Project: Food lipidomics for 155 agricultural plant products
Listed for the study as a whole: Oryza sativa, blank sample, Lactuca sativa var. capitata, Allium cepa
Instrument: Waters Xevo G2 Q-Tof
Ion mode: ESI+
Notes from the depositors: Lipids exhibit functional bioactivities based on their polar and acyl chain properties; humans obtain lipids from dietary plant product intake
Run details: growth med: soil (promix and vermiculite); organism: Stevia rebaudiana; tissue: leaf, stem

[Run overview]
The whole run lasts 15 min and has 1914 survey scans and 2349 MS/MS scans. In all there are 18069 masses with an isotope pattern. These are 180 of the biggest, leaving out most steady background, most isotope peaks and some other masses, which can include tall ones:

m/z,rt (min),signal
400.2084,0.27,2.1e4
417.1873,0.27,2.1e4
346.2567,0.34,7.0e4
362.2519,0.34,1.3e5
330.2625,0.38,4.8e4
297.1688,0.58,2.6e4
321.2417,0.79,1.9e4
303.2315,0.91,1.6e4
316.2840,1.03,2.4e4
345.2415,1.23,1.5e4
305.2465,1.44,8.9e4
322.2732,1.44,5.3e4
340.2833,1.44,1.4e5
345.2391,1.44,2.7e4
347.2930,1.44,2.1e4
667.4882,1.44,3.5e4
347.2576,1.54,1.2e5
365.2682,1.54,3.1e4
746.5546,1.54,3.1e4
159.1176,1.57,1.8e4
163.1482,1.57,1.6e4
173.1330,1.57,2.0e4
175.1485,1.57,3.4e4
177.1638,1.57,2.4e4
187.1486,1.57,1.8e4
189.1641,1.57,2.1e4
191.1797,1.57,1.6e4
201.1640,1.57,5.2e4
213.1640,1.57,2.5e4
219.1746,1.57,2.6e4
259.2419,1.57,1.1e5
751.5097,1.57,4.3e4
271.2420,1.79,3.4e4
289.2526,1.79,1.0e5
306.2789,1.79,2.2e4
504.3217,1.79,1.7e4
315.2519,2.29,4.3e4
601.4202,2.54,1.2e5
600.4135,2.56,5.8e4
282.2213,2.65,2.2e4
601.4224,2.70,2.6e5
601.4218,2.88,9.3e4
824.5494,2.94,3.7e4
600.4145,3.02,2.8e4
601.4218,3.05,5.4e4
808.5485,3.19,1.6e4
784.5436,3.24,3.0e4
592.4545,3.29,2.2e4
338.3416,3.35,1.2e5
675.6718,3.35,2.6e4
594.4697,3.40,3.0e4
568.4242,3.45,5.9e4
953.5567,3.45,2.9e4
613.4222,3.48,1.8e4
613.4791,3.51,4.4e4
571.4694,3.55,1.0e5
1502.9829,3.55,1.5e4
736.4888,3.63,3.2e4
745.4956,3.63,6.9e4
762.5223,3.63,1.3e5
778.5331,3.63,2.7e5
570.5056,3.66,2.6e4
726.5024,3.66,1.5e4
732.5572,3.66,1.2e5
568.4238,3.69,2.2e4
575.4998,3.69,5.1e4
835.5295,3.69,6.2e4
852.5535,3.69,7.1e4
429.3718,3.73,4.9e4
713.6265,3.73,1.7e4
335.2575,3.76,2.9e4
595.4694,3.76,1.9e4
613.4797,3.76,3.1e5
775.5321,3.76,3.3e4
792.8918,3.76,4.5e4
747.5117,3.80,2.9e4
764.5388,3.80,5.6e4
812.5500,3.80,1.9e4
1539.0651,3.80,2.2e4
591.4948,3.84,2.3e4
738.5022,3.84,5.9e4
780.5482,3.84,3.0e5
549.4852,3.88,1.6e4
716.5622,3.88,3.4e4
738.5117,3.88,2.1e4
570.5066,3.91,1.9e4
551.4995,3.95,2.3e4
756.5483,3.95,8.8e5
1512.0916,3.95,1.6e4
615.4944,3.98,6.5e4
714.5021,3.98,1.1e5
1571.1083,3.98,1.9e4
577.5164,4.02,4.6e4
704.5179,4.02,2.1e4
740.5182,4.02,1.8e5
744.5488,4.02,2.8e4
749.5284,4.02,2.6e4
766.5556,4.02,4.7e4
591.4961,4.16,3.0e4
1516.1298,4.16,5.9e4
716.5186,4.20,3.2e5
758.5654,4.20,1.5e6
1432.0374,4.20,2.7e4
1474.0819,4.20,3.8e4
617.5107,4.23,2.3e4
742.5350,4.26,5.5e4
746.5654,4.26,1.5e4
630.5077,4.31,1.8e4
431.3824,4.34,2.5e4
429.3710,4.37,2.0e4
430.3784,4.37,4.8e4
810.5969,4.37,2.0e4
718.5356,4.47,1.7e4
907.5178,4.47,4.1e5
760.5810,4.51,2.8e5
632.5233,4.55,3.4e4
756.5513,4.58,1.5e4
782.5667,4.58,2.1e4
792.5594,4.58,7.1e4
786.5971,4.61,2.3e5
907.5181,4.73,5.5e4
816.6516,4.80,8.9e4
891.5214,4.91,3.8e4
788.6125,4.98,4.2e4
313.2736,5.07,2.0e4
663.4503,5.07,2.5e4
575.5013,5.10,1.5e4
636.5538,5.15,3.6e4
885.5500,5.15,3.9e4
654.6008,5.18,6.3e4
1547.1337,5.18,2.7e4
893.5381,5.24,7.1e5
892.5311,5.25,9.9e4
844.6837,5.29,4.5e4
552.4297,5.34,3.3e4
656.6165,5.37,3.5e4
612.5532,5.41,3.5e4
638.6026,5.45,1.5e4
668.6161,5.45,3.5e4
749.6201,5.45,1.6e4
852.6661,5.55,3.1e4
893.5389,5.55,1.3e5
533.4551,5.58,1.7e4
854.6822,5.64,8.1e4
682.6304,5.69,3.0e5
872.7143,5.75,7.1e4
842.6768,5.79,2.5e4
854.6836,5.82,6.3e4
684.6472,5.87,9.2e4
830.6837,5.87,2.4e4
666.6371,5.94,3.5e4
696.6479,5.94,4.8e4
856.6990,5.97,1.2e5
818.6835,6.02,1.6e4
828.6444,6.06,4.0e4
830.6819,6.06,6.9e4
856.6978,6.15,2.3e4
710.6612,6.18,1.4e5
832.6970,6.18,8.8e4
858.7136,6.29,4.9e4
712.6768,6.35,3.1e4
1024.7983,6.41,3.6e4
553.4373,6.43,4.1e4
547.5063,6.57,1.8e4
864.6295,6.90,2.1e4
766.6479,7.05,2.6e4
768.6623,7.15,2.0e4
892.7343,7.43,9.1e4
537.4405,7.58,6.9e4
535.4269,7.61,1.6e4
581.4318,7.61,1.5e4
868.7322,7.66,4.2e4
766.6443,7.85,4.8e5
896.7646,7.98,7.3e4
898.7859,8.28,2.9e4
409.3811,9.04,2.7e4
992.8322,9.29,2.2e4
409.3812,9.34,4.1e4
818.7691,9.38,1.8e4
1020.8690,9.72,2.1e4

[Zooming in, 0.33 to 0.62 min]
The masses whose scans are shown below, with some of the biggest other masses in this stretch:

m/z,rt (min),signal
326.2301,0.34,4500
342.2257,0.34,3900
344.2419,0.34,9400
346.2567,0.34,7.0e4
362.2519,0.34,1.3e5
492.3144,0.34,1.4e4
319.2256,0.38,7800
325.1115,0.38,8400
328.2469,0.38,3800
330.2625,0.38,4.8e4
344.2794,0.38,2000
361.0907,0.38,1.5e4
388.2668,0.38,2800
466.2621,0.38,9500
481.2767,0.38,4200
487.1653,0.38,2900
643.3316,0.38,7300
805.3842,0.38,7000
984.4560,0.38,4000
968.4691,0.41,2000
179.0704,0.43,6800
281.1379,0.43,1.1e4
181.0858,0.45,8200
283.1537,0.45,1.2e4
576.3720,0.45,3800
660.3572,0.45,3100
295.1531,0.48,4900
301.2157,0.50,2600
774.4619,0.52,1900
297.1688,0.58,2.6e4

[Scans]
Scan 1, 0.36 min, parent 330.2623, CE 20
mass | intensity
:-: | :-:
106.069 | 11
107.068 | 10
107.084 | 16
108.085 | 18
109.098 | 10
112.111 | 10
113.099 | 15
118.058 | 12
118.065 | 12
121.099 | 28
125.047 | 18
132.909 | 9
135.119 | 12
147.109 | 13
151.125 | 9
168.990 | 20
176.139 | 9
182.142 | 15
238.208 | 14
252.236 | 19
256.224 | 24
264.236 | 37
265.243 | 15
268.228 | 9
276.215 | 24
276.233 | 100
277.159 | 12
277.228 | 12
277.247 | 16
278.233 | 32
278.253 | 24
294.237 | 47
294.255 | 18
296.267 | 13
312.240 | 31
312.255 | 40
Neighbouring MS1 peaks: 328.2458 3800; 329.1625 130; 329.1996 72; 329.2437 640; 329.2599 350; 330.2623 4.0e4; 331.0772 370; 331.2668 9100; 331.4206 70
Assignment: Best ion formula, uncertain: C18H36NO4+.

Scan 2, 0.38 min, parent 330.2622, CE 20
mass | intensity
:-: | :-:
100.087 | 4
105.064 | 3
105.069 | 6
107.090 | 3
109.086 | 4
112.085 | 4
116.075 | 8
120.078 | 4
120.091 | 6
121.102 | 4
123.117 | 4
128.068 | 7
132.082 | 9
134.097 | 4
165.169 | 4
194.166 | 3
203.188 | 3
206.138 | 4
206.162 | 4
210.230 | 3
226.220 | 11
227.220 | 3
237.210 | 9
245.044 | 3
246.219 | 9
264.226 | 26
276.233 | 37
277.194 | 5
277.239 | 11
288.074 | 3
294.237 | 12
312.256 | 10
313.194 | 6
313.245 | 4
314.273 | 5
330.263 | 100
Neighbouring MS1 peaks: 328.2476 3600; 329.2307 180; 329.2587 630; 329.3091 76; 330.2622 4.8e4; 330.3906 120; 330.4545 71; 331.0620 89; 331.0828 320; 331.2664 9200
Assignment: Best ion formula, uncertain: C18H36NO4+.

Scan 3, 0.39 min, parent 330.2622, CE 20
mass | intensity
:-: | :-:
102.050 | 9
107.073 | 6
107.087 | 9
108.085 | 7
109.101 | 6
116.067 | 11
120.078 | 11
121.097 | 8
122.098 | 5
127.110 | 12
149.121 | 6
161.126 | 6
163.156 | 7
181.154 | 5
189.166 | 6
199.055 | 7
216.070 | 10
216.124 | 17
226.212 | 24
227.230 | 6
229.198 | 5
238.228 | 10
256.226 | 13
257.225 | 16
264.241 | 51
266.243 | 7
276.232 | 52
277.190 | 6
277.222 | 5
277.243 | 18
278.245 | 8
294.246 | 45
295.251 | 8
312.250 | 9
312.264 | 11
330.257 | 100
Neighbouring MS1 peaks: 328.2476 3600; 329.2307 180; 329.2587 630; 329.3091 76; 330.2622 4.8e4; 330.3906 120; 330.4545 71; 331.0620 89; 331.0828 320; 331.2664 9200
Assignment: Best ion formula, uncertain: C18H36NO4+.

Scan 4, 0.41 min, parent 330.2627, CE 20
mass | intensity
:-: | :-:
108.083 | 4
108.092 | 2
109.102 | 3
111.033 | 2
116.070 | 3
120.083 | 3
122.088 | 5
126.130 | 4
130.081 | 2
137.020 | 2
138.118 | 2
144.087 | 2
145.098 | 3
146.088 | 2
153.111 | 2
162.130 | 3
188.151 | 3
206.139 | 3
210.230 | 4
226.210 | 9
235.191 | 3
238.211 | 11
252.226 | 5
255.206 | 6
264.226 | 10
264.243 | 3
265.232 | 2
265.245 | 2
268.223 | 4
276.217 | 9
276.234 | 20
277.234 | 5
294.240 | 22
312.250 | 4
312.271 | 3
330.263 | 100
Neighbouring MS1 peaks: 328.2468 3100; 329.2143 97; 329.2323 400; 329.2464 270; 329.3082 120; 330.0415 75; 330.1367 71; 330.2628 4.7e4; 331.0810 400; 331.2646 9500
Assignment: Best ion formula, uncertain: C18H36NO4+.

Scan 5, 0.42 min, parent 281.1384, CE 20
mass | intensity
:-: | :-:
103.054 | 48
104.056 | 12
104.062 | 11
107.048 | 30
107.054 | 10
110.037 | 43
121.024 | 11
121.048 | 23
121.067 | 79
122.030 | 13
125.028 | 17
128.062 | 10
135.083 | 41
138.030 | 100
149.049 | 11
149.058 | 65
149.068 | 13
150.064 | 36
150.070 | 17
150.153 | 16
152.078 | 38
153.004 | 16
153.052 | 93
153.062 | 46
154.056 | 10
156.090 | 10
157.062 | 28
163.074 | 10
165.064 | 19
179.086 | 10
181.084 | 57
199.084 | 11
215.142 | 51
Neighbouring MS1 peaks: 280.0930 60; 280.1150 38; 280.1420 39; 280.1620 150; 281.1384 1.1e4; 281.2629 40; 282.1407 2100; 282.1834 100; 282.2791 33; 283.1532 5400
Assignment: Best ion formula, uncertain: C15H21O5+. Some main peaks are unassigned, so the spectrum may be mixed.

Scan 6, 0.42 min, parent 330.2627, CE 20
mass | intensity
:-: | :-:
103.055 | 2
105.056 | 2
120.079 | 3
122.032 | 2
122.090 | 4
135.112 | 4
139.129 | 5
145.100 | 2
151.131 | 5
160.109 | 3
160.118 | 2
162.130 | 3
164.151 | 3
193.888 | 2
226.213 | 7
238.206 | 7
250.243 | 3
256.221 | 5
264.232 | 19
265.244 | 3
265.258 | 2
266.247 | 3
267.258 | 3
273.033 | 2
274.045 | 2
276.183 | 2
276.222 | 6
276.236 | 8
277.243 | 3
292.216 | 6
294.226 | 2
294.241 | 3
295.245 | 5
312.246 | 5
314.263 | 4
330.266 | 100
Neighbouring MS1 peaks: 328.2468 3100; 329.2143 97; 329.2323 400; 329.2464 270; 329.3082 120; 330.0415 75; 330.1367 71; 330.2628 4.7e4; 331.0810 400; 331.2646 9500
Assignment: Best ion formula, uncertain: C18H36NO4+. The call may need more than this one scan.

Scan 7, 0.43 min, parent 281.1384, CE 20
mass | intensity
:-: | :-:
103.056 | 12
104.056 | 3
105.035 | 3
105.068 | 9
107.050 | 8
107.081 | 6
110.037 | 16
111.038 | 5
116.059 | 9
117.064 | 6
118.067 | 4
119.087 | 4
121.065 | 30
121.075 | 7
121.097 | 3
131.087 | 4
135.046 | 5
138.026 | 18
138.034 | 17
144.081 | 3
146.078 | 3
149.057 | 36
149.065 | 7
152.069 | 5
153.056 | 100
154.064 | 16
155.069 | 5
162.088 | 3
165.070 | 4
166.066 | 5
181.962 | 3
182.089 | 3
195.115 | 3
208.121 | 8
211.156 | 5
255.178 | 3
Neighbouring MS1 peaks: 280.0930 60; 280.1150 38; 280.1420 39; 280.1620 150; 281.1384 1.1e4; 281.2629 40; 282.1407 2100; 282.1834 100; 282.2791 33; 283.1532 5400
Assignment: Best ion formula, uncertain: C15H21O5+. Estimated probability 0.60.
Peak assignments:
- 153.056: C8H9O3+
- 121.065: C8H9O+
- 119.087: C9H11+
- 107.050: C7H7O+
- 103.056: C8H7+

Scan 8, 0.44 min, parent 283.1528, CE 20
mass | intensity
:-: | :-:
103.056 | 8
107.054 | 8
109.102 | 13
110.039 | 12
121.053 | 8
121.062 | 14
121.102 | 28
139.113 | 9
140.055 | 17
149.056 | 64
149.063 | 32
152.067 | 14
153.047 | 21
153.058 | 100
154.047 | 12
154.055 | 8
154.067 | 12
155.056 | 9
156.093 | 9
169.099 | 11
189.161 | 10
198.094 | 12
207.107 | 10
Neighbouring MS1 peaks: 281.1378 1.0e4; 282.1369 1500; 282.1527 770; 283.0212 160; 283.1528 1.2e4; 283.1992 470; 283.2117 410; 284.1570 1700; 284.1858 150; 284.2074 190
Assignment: By mass alone: 109.102 C8H13+.

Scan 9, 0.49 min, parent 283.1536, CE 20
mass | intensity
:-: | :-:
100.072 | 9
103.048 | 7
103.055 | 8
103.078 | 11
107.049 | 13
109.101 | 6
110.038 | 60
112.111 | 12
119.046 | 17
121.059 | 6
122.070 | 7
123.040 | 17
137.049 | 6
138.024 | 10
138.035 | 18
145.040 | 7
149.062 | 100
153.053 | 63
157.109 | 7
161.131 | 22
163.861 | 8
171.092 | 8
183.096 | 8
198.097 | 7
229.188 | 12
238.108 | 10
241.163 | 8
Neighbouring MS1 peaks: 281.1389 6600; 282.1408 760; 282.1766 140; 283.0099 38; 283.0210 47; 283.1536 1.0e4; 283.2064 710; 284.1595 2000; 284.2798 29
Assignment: Best ion formula, uncertain: C15H23O5+. Some main peaks are unassigned, so the spectrum may be mixed.

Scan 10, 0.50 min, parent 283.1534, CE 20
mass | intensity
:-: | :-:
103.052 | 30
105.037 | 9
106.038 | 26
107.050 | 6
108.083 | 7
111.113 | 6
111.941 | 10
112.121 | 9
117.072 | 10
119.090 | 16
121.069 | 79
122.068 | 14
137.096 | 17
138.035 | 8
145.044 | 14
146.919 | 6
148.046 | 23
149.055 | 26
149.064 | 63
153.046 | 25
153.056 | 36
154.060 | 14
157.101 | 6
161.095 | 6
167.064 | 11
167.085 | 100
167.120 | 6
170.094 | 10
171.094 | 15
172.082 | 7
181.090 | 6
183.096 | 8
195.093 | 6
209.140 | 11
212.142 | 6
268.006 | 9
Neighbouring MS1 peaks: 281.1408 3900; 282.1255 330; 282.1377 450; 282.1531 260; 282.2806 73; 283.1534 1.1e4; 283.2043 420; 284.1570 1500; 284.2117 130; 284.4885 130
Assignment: Precursor loses C6H10O4 to 137.096. By mass alone: 167.120 C9H15N2O+.

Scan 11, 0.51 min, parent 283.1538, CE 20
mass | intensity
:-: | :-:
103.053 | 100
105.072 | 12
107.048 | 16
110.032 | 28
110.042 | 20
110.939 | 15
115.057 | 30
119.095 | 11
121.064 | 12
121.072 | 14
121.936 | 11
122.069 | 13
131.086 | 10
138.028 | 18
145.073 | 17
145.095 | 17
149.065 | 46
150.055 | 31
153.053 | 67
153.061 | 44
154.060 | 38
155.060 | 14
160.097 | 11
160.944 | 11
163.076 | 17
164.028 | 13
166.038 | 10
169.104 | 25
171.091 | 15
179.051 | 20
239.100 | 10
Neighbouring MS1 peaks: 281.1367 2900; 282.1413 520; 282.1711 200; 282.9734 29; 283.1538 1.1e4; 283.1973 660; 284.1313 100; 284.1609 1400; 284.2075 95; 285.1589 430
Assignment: Best ion formula, uncertain: C15H23O5+. Some main peaks are unassigned, so the spectrum may be mixed.

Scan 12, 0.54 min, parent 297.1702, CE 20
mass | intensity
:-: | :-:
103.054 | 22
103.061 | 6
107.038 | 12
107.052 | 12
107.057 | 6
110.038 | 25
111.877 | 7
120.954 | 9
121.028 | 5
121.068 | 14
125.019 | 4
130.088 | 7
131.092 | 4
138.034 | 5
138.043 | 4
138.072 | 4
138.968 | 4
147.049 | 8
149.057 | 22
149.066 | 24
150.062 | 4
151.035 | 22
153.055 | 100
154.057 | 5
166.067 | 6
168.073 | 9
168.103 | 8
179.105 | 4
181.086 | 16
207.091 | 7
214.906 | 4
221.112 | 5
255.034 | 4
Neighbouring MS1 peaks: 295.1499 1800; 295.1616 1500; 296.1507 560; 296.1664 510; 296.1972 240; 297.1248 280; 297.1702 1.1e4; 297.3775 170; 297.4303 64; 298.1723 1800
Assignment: C16H25O5+; most likely C16H24O5 as [M+H]+. No structure assigned. This scan alone may not settle the call. Estimated probability 0.75.
Peak assignments:
- 181.086: C10H13O3+
- 179.105: C11H15O2+
- 153.055: C8H9O3+
- 121.028: C7H5O2+
- 103.054: C8H7+

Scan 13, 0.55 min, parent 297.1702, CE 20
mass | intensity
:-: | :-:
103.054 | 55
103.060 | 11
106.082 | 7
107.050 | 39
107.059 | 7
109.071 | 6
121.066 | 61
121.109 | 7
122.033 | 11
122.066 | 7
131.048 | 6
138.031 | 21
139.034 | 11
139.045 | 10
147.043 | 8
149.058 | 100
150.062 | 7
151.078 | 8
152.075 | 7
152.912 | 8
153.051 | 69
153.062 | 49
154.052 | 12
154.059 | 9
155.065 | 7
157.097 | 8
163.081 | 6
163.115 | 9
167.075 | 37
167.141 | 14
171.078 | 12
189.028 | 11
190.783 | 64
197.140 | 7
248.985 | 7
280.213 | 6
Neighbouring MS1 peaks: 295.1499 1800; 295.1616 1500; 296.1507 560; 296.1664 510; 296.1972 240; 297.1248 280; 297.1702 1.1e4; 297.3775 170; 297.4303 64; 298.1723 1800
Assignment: Best ion formula, uncertain: C16H25O5+. This scan alone may not settle the call. Some main peaks are unassigned, so the spectrum may be mixed.

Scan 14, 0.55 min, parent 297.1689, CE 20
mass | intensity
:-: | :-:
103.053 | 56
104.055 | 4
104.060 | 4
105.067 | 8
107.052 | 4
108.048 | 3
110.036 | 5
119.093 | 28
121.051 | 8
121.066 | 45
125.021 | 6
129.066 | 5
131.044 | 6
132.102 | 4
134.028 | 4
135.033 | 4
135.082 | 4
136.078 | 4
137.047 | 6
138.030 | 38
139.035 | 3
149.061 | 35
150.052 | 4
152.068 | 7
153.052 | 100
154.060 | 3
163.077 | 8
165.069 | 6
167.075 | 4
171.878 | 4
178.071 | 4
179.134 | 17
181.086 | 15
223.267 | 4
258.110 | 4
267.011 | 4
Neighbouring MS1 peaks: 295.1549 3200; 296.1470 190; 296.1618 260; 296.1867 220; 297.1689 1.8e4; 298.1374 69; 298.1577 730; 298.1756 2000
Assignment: C16H25O5+; most likely C16H24O5 as [M+H]+. No structure assigned. This scan alone may not settle the call. Estimated probability 0.75.
Peak assignments:
- 181.086: C10H13O3+
- 165.069: C13H9+
- 163.077: C10H11O2+
- 149.061: C9H9O2+
- 121.066: C8H9O+
- 103.053: C8H7+

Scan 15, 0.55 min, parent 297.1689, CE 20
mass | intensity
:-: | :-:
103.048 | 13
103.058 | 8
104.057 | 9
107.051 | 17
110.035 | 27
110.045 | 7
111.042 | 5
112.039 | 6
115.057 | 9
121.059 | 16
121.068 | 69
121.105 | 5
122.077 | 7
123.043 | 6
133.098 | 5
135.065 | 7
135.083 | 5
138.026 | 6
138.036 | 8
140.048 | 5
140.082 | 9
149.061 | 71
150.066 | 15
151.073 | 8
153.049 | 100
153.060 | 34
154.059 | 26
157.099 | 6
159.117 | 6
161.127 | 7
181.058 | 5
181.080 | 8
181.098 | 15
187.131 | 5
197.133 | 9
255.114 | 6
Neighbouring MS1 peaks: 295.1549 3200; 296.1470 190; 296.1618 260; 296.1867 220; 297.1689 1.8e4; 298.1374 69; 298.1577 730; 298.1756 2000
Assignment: Best ion formula, uncertain: C16H25O5+. This scan alone may not settle the call. Some main peaks are unassigned, so the spectrum may be mixed.

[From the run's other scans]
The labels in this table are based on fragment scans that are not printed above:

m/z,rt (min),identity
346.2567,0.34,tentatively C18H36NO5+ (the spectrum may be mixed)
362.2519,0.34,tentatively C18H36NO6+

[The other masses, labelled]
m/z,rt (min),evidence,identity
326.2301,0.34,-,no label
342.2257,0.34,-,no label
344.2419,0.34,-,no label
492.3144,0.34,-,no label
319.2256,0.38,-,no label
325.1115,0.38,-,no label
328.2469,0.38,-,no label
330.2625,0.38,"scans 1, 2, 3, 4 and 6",tentatively C18H36NO4+
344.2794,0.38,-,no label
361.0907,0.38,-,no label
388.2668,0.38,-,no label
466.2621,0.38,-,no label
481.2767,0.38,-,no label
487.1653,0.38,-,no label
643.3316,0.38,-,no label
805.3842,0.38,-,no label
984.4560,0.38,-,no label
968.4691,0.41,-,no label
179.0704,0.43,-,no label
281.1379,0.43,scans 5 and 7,tentatively C15H21O5+ (the spectrum may be mixed)
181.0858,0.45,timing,probably an in-source fragment of the molecule that gives 281.1379 (tentatively C15H21O5+)
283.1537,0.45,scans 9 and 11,tentatively C15H23O5+ (the spectrum may be mixed)
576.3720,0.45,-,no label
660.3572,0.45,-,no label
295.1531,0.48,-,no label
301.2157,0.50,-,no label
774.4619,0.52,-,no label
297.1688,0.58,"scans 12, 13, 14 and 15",probably C16H24O5 [M+H]+